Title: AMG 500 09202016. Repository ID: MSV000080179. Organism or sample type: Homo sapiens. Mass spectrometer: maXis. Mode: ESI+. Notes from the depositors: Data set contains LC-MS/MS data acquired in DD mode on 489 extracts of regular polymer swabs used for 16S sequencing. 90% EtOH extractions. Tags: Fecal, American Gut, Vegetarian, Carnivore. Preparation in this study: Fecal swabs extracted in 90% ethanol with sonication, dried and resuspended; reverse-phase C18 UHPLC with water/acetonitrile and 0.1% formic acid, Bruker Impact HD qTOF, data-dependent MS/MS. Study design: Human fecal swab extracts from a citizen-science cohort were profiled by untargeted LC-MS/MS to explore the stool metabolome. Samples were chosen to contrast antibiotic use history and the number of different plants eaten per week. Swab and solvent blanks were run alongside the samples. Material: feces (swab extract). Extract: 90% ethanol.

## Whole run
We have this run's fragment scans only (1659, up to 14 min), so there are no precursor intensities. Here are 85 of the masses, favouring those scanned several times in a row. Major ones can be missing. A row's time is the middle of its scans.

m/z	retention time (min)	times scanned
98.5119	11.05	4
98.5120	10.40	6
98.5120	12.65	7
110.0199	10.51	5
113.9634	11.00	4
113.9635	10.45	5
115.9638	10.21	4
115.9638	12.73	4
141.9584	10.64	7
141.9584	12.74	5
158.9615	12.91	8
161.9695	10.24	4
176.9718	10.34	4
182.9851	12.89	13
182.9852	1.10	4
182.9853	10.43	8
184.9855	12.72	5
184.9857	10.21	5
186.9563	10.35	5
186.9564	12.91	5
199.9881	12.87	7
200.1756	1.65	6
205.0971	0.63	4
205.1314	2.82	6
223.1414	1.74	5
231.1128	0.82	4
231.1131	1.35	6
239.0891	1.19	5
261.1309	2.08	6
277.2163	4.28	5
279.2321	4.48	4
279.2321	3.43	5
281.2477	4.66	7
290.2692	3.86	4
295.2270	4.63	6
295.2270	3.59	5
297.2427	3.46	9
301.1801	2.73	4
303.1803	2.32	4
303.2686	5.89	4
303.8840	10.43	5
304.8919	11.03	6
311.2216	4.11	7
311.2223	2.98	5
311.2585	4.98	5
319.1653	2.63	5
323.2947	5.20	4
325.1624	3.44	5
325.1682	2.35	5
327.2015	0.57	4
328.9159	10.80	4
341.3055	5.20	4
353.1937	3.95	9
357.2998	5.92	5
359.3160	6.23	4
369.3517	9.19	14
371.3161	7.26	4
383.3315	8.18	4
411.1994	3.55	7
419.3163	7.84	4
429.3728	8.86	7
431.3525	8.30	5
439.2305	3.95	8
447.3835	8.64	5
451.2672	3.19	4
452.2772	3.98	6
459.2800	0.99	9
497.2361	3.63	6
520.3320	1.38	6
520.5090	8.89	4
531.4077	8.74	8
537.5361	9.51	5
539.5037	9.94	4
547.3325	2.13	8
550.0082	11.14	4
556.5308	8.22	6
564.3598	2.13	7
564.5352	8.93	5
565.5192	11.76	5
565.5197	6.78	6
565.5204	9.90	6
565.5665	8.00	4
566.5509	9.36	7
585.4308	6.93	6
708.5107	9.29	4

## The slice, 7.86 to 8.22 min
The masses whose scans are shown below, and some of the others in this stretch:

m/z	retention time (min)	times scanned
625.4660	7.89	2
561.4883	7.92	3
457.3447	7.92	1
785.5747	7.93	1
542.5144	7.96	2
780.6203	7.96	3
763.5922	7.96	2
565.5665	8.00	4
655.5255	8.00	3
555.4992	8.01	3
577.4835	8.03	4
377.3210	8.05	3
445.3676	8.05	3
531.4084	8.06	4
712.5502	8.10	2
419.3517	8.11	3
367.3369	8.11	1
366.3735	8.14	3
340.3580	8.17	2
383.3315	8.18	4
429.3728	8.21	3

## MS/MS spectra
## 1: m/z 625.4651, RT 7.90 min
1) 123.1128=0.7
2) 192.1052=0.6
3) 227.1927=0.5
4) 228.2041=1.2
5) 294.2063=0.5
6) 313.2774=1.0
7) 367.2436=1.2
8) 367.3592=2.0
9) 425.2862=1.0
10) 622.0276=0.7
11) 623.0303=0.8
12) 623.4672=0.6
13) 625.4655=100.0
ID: Ion formula C34H66NaO8+; adduct and structure open. Another ion of the same compound would help confirm this.

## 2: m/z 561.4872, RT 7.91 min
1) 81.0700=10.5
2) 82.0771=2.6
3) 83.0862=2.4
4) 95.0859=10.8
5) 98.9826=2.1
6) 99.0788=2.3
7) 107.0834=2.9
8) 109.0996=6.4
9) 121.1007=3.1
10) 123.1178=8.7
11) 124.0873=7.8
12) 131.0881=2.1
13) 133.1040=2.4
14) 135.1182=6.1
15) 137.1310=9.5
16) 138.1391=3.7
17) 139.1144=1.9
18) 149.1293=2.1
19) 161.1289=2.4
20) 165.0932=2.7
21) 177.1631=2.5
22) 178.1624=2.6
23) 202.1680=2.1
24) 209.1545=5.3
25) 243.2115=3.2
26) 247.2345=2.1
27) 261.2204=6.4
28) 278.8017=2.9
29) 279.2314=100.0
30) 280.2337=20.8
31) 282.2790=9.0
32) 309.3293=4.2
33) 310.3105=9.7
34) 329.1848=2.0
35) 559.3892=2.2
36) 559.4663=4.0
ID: Assigned ions: 279.2314 C18H31O2+, 261.2204 C18H29O+, 95.0859 C7H11+, 81.0700 C6H9+. Best ion formula, uncertain: C36H65O4+.

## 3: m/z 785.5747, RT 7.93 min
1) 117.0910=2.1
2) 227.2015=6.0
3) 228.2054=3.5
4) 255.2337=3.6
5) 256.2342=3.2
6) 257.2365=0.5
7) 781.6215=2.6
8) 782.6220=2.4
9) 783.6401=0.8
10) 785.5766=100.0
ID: Ion formula C42H82NaO11+; adduct and structure open. Another ion of the same compound would help confirm this.

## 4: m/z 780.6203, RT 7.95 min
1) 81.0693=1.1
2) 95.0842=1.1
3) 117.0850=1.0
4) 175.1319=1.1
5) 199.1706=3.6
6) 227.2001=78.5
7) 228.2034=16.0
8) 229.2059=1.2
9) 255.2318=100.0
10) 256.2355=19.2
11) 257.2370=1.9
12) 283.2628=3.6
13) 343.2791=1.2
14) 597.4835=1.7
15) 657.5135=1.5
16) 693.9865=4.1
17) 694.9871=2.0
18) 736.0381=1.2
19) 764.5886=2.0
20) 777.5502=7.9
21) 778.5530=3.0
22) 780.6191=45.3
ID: Assigned ions: 255.2318 C16H31O2+, 227.2001 C14H27O2+. Likely formula C42H82O11 ([M+NH4]+, ion C42H86NO11+). Class: Glycerolipids.
Possible structures for C42H82O11 [M+NH4]+ (probability): CCCCCCCCCCCCCC(=O)OCCOCCOCCOCCOCCOCCOCCOCCOC(=O)CCCCCCCCCCC (in silico) 0.21; none of these 0.79

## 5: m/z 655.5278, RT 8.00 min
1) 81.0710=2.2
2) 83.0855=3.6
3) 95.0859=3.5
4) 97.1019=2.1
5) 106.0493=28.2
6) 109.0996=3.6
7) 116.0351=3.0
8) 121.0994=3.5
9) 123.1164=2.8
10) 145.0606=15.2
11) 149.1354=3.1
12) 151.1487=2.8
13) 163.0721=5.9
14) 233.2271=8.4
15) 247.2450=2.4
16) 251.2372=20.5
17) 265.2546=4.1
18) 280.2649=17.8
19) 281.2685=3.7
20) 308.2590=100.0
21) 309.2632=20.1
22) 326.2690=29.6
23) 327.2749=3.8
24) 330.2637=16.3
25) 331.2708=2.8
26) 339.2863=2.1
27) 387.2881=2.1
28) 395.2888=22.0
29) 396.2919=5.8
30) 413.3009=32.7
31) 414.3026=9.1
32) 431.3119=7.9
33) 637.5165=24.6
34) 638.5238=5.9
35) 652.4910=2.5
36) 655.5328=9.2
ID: Fragment formulas: 413.3009 C22H41N2O5+, 395.2888 C22H39N2O4+, 326.2690 C19H36NO3+, 308.2590 C19H34NO2+, 251.2372 C17H31O+, 106.0493 C3H8NO3+. Likely formula C37H70N2O7 ([M+H]+, ion C37H71N2O7+). Class: Carboxylic acids and derivatives.
Possible structures for C37H70N2O7 [M+H]+ (probability): CC(C)CCCCCCCCCCCC(=O)OC(CCCCCCCCCCCC(C)C)CC(=O)NCC(=O)NC(CO)C(=O)O 0.49; NAGlySer 15:0/17:0, CCCCCCCCCCCCCCC(=O)OC(CCCCCCCC)CCCCCCCC(=O)NCC(=O)NC(CO)C(=O)O 0.05; none of these 0.46

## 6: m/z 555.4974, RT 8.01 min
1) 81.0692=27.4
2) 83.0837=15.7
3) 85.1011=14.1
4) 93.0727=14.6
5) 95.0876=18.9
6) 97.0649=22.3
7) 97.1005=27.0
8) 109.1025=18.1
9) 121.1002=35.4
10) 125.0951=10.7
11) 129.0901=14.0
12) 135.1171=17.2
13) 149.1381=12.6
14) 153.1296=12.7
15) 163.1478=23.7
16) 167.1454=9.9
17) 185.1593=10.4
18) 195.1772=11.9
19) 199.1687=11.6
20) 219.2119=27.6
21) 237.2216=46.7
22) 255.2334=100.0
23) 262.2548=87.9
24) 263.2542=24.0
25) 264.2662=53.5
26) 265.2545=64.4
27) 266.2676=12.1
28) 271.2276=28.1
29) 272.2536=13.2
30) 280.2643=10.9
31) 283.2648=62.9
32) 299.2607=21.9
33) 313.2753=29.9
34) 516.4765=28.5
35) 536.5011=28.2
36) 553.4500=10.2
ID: Small ions: 163.1478 C12H19+, 135.1171 C10H15+, 97.1005 C7H13+, 97.0649 C6H9O+, 81.0692 C6H9+.

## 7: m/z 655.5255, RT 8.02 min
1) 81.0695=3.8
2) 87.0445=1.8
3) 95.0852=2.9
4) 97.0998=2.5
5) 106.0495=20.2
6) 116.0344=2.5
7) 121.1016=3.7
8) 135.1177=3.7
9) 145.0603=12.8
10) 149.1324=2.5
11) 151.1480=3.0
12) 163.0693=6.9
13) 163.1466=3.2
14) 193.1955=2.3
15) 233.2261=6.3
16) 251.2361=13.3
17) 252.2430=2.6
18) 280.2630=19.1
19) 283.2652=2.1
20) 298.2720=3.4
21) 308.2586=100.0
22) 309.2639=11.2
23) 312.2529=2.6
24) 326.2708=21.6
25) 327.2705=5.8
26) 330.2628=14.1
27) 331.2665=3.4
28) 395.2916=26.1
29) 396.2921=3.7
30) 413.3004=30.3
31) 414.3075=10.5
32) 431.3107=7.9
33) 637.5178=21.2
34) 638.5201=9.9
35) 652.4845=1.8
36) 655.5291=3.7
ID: Fragments: 413.3004 C22H41N2O5+, 308.2586 C19H34NO2+, 106.0495 C3H8NO3+. Likely formula C37H70N2O7 ([M+H]+, ion C37H71N2O7+). Class: Carboxylic acids and derivatives.
Possible structures for C37H70N2O7 [M+H]+ (probability): CC(C)CCCCCCCCCCCC(=O)OC(CCCCCCCCCCCC(C)C)CC(=O)NCC(=O)NC(CO)C(=O)O 0.45; NAGlySer 15:0/17:0, CCCCCCCCCCCCCCC(=O)OC(CCCCCCCC)CCCCCCCC(=O)NCC(=O)NC(CO)C(=O)O 0.07; none of these 0.48

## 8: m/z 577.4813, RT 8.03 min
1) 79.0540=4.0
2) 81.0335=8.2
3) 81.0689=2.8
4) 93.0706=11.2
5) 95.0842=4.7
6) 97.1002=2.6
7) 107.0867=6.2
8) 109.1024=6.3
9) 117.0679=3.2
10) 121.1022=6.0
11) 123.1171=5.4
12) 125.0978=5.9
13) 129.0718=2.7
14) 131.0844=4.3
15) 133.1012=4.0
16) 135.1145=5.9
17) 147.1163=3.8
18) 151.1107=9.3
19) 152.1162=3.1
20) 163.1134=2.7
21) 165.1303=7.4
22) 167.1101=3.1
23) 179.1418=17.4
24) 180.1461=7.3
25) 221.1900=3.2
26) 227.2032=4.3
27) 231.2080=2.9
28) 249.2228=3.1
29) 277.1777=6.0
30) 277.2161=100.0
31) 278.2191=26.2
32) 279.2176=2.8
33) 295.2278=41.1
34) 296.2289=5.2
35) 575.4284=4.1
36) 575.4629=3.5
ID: Small ions: 123.1171 C9H15+, 81.0335 C5H5O+.

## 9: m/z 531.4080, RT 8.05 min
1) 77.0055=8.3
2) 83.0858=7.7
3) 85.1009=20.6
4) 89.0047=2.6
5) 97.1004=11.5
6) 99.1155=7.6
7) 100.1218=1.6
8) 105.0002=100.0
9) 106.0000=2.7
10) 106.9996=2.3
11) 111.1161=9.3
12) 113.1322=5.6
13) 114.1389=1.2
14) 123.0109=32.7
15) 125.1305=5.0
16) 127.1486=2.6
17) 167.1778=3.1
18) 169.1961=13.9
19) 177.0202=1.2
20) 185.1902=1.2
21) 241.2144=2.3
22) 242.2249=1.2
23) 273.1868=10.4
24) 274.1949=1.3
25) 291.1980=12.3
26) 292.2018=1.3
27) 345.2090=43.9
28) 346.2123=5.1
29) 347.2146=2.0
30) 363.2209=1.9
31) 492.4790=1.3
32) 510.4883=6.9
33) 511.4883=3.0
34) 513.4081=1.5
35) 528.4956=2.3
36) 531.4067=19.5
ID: Assigned product ions: 345.2090 C18H33O4S+, 105.0002 C3H5O2S+. Level 2: C30H58O5S | [M+H]+ | CCCCCCCCCCCCOC(=O)CCSCCC(=O)OCCCCCCC(O)CCCCC Chain isomers are possible. Compound class: Organic acids and derivatives > Carboxylic acids and derivatives.

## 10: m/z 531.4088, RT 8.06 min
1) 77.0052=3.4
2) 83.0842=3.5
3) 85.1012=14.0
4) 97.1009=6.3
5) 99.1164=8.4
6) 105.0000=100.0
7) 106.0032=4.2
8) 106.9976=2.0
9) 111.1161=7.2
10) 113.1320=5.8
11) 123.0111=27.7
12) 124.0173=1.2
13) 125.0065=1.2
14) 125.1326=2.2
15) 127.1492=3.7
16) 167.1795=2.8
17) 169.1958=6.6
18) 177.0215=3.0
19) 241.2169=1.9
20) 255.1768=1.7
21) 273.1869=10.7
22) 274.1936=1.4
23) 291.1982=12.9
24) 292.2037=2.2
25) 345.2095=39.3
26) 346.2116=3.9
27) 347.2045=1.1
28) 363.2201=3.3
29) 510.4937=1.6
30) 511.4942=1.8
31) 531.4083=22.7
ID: Fragment formulas: 345.2095 C18H33O4S+, 123.0111 C3H7O3S+, 105.0000 C3H5O2S+. Level 2: C30H58O5S | [M+H]+ | CCCCCCCCCCCCOC(=O)CCSCCC(=O)OCCCCCCC(O)CCCCC The spectrum does not place double bonds or branches. Compound class: Carboxylic acids and derivatives.

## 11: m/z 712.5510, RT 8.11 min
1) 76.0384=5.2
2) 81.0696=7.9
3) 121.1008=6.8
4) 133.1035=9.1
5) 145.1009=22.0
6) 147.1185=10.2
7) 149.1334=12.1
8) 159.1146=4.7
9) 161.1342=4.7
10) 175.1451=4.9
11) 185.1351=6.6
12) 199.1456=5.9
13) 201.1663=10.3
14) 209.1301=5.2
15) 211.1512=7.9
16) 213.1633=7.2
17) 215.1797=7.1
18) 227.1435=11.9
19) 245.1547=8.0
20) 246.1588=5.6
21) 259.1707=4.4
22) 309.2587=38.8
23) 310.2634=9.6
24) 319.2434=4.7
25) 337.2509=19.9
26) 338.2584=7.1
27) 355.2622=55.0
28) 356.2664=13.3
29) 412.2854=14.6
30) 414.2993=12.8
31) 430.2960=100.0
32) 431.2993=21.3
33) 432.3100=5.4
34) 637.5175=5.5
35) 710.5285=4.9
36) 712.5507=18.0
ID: Peaks explained: 430.2960 C26H40NO4+, 355.2622 C24H35O2+. Likely formula C44H73NO6 ([M+H]+, ion C44H74NO6+). Class: Steroids and steroid derivatives.
Possible structures for C44H73NO6 [M+H]+ (probability): CCCCCCCCC=CCCCCCCCC(=O)OC1CCC2(C)C(CCC3C2CC(=O)C2(C)C(C(C)CCC(=O)NCC(=O)O)CCC32)C1 (in silico) 0.16; none of these 0.84

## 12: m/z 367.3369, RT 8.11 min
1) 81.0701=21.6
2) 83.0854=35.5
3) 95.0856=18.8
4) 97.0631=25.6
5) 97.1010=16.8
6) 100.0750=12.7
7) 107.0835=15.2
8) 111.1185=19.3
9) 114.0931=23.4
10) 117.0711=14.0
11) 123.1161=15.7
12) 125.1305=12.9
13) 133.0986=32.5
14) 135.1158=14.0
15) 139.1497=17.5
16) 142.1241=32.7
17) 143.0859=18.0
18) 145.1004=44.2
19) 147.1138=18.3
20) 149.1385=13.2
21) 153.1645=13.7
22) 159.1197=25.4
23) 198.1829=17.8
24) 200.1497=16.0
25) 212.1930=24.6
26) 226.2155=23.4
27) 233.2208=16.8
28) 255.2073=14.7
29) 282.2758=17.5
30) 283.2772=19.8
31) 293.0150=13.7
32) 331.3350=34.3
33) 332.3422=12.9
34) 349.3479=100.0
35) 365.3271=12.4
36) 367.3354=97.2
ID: Small ions: 143.0859 C11H11+, 97.1010 C7H13+, 95.0856 C7H11+, 83.0854 C6H11+, 81.0701 C6H9+.

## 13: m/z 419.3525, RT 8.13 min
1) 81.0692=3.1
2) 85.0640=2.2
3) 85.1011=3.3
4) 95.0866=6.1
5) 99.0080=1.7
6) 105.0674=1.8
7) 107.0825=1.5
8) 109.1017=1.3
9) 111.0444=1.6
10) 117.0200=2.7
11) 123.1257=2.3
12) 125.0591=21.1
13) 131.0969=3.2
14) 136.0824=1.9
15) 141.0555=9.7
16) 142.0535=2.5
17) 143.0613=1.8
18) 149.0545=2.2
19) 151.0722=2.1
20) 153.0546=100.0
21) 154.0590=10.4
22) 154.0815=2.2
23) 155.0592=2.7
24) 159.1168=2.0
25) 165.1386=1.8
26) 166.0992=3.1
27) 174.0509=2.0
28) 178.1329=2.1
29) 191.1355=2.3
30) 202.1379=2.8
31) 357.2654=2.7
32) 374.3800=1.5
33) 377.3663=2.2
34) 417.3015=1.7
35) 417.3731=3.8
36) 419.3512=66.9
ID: Small ions: 153.0546 C8H9O3+, 125.0591 C7H9O2+.

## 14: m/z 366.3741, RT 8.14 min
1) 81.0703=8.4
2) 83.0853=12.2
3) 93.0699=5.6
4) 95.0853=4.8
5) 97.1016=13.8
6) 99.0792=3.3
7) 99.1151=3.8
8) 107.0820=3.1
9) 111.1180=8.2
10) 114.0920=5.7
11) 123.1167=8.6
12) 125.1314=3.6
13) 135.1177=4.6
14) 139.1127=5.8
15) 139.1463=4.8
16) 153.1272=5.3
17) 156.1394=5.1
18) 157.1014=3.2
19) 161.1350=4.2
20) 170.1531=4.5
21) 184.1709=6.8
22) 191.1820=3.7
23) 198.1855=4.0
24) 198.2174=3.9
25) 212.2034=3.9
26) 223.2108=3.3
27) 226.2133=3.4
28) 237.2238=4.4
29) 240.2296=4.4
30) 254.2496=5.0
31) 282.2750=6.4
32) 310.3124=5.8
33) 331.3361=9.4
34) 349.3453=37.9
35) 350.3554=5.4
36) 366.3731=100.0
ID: Neutral losses: H2O + NH3 to 331.3361. Peaks explained: 349.3453 C24H45O+, 331.3361 C24H43+, 123.1167 C9H15+, 97.1016 C7H13+, 83.0853 C6H11+, 81.0703 C6H9+. Tentatively the lipid FA 24:1 amide (C24H47NO, [M+H]+).

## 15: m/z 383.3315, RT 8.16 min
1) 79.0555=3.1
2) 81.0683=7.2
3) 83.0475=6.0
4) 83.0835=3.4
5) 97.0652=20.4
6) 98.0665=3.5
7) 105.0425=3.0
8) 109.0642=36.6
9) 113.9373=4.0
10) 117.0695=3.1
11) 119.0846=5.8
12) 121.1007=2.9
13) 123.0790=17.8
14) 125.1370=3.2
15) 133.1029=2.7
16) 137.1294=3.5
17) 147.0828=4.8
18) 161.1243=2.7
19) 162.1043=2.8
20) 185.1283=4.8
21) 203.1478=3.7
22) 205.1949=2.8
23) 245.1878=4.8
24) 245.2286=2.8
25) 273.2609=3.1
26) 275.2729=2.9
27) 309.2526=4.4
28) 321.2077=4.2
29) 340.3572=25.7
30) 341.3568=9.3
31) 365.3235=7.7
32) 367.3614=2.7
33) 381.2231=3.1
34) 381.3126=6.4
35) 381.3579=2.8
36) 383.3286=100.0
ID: Assigned ions: 109.0642 C7H9O+, 97.0652 C6H9O+. Best ion formula, uncertain: C27H43O+.

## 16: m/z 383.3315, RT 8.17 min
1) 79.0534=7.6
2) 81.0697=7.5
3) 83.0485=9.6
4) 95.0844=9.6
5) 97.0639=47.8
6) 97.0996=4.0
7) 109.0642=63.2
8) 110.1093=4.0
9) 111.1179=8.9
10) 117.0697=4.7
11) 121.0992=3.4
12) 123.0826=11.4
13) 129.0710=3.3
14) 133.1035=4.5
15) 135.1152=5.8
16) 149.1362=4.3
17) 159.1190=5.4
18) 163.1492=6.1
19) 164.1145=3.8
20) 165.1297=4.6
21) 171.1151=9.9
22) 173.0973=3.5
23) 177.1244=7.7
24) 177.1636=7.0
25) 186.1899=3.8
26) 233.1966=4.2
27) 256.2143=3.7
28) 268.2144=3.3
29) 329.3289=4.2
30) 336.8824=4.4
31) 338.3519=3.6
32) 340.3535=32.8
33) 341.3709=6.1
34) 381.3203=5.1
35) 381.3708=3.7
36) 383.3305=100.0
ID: Assigned ions: 109.0642 C7H9O+, 97.0639 C6H9O+, 83.0485 C5H7O+. Best ion formula, uncertain: C27H43O+. Class: Steroids and steroid derivatives.
Possible structures for C27H42O [M+H]+ (probability): CC(C)CCCC(C)C1CCC2C3=CCC4=CC(=O)CCC4(C)C3CCC21C 0.08; CCC(C)C=CC(C)C1CCC2C3CCC4=CC(=O)CCC4(C)C3CCC12C 0.06; C=C(CCCC(C)C)C1CCC2C3CC=C4CC(=O)CCC4(C)C3CCC12C 0.04; CC(C)CCCC(C)C1=CCC2C3CCC4=CC(=O)CCC4(C)C3CCC12C 0.03; none of these 0.79

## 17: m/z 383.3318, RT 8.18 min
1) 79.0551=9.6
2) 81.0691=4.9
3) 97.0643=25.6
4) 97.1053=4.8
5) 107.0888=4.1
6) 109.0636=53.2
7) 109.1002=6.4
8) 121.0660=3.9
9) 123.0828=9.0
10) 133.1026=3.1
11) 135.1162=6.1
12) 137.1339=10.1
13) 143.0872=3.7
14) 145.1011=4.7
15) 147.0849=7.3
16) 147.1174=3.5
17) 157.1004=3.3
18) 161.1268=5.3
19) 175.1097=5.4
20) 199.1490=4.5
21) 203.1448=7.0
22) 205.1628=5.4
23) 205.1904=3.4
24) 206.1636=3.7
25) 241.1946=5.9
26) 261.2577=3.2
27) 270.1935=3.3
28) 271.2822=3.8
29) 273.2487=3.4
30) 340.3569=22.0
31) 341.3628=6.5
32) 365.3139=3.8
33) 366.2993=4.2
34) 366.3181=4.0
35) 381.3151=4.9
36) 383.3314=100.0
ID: Best ion formula, uncertain: C27H43O+. A better scan would help confirm this.

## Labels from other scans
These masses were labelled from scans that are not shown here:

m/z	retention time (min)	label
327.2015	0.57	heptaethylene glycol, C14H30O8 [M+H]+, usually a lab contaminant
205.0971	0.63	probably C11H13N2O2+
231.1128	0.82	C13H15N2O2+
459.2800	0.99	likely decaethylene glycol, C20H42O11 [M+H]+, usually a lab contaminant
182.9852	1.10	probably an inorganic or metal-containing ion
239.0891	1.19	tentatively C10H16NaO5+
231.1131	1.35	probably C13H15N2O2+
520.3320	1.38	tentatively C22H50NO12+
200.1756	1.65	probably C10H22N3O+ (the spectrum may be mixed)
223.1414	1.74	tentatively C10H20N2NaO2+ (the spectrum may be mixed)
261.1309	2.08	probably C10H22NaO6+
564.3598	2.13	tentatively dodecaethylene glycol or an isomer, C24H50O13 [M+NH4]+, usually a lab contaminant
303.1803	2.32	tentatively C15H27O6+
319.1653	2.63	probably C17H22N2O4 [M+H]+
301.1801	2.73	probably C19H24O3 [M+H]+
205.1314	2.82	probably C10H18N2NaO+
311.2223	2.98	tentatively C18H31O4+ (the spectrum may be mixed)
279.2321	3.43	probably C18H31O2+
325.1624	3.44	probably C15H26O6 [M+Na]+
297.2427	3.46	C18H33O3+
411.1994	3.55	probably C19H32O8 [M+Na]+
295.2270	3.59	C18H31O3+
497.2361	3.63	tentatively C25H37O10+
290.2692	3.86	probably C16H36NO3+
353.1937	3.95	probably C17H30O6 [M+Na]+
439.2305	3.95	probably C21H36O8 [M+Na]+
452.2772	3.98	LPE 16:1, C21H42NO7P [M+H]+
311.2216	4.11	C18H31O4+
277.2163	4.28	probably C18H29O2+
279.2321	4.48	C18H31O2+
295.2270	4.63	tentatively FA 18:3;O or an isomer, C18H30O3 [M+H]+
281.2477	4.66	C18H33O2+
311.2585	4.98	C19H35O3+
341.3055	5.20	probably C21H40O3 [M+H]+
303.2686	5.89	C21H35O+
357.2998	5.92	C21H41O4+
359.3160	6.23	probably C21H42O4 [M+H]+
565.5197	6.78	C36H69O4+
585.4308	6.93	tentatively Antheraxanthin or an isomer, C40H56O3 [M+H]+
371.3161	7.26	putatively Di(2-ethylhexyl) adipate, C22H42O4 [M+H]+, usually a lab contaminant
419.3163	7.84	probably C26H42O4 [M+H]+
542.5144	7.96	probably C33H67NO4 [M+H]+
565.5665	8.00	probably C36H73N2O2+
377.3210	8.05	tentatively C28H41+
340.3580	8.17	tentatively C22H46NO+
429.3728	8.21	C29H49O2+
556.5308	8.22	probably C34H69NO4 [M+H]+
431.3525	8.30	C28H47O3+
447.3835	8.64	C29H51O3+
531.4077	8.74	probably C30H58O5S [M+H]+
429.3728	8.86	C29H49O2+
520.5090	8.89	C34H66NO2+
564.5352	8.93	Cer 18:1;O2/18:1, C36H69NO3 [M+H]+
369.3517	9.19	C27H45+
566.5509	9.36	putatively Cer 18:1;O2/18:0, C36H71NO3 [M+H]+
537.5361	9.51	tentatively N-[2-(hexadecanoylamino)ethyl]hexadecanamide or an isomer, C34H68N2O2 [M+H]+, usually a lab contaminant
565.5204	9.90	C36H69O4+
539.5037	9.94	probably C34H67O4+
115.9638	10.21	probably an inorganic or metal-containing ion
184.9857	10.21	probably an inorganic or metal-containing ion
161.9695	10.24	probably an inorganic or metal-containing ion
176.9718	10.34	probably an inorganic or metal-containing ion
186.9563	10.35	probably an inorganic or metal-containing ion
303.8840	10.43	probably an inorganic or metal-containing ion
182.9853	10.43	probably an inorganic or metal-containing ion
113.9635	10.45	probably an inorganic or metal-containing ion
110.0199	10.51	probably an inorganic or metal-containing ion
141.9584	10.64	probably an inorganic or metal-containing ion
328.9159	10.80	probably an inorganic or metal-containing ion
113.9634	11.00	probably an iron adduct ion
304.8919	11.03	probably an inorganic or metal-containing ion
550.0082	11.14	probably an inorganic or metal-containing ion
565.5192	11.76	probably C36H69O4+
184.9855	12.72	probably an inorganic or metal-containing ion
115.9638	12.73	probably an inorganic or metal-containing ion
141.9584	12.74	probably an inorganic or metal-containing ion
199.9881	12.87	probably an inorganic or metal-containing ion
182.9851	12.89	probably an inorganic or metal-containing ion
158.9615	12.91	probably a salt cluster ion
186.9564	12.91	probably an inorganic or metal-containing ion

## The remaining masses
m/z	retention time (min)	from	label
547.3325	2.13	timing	probably [M+H]+ of the molecule that gives 564.3598 (tentatively dodecaethylene glycol or an isomer), usually a lab contaminant
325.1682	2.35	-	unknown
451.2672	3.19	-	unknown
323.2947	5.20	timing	probably [M+H-H2O]+ of the molecule that gives 341.3055 (C21H40O3)
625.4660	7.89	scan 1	probably C34H66NaO8+
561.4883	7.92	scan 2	tentatively C36H65O4+
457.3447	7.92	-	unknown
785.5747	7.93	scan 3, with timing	probably [M+Na]+ of the molecule that gives 780.6203 (C42H82O11)
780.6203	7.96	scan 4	probably C42H82O11 [M+NH4]+
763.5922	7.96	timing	probably [M+H]+ of the molecule that gives 780.6203 (C42H82O11)
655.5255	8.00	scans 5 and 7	probably C37H70N2O7 [M+H]+
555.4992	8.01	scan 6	unknown
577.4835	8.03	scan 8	unknown
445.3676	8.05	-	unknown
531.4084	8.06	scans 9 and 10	putatively CCCCCCCCCCCCOC(=O)CCSCCC(=O)OCCCCCCC(O)CCCCC or an isomer, C30H58O5S [M+H]+, usually a lab contaminant
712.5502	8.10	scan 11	probably C44H73NO6 [M+H]+
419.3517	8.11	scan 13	unknown
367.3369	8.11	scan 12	unknown
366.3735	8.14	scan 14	tentatively FA 24:1 amide, C24H47NO [M+H]+, usually a lab contaminant
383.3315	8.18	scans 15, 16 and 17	tentatively C27H43O+
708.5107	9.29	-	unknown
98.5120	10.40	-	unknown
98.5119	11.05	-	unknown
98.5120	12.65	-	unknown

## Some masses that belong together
- At 2.13 min, 2 masses probably come from one molecule, tentatively dodecaethylene glycol or an isomer (C24H50O13), usually a lab contaminant: 564.3598 [M+NH4]+ and 547.3325 [M+H]+.
- At 5.20 min, 2 masses probably come from one molecule, C21H40O3: 341.3055 [M+H]+ and 323.2947 [M+H-H2O]+.
- At 7.96 min, 3 masses probably come from one molecule, C42H82O11: 780.6203 [M+NH4]+, 763.5922 [M+H]+ and 785.5747 [M+Na]+.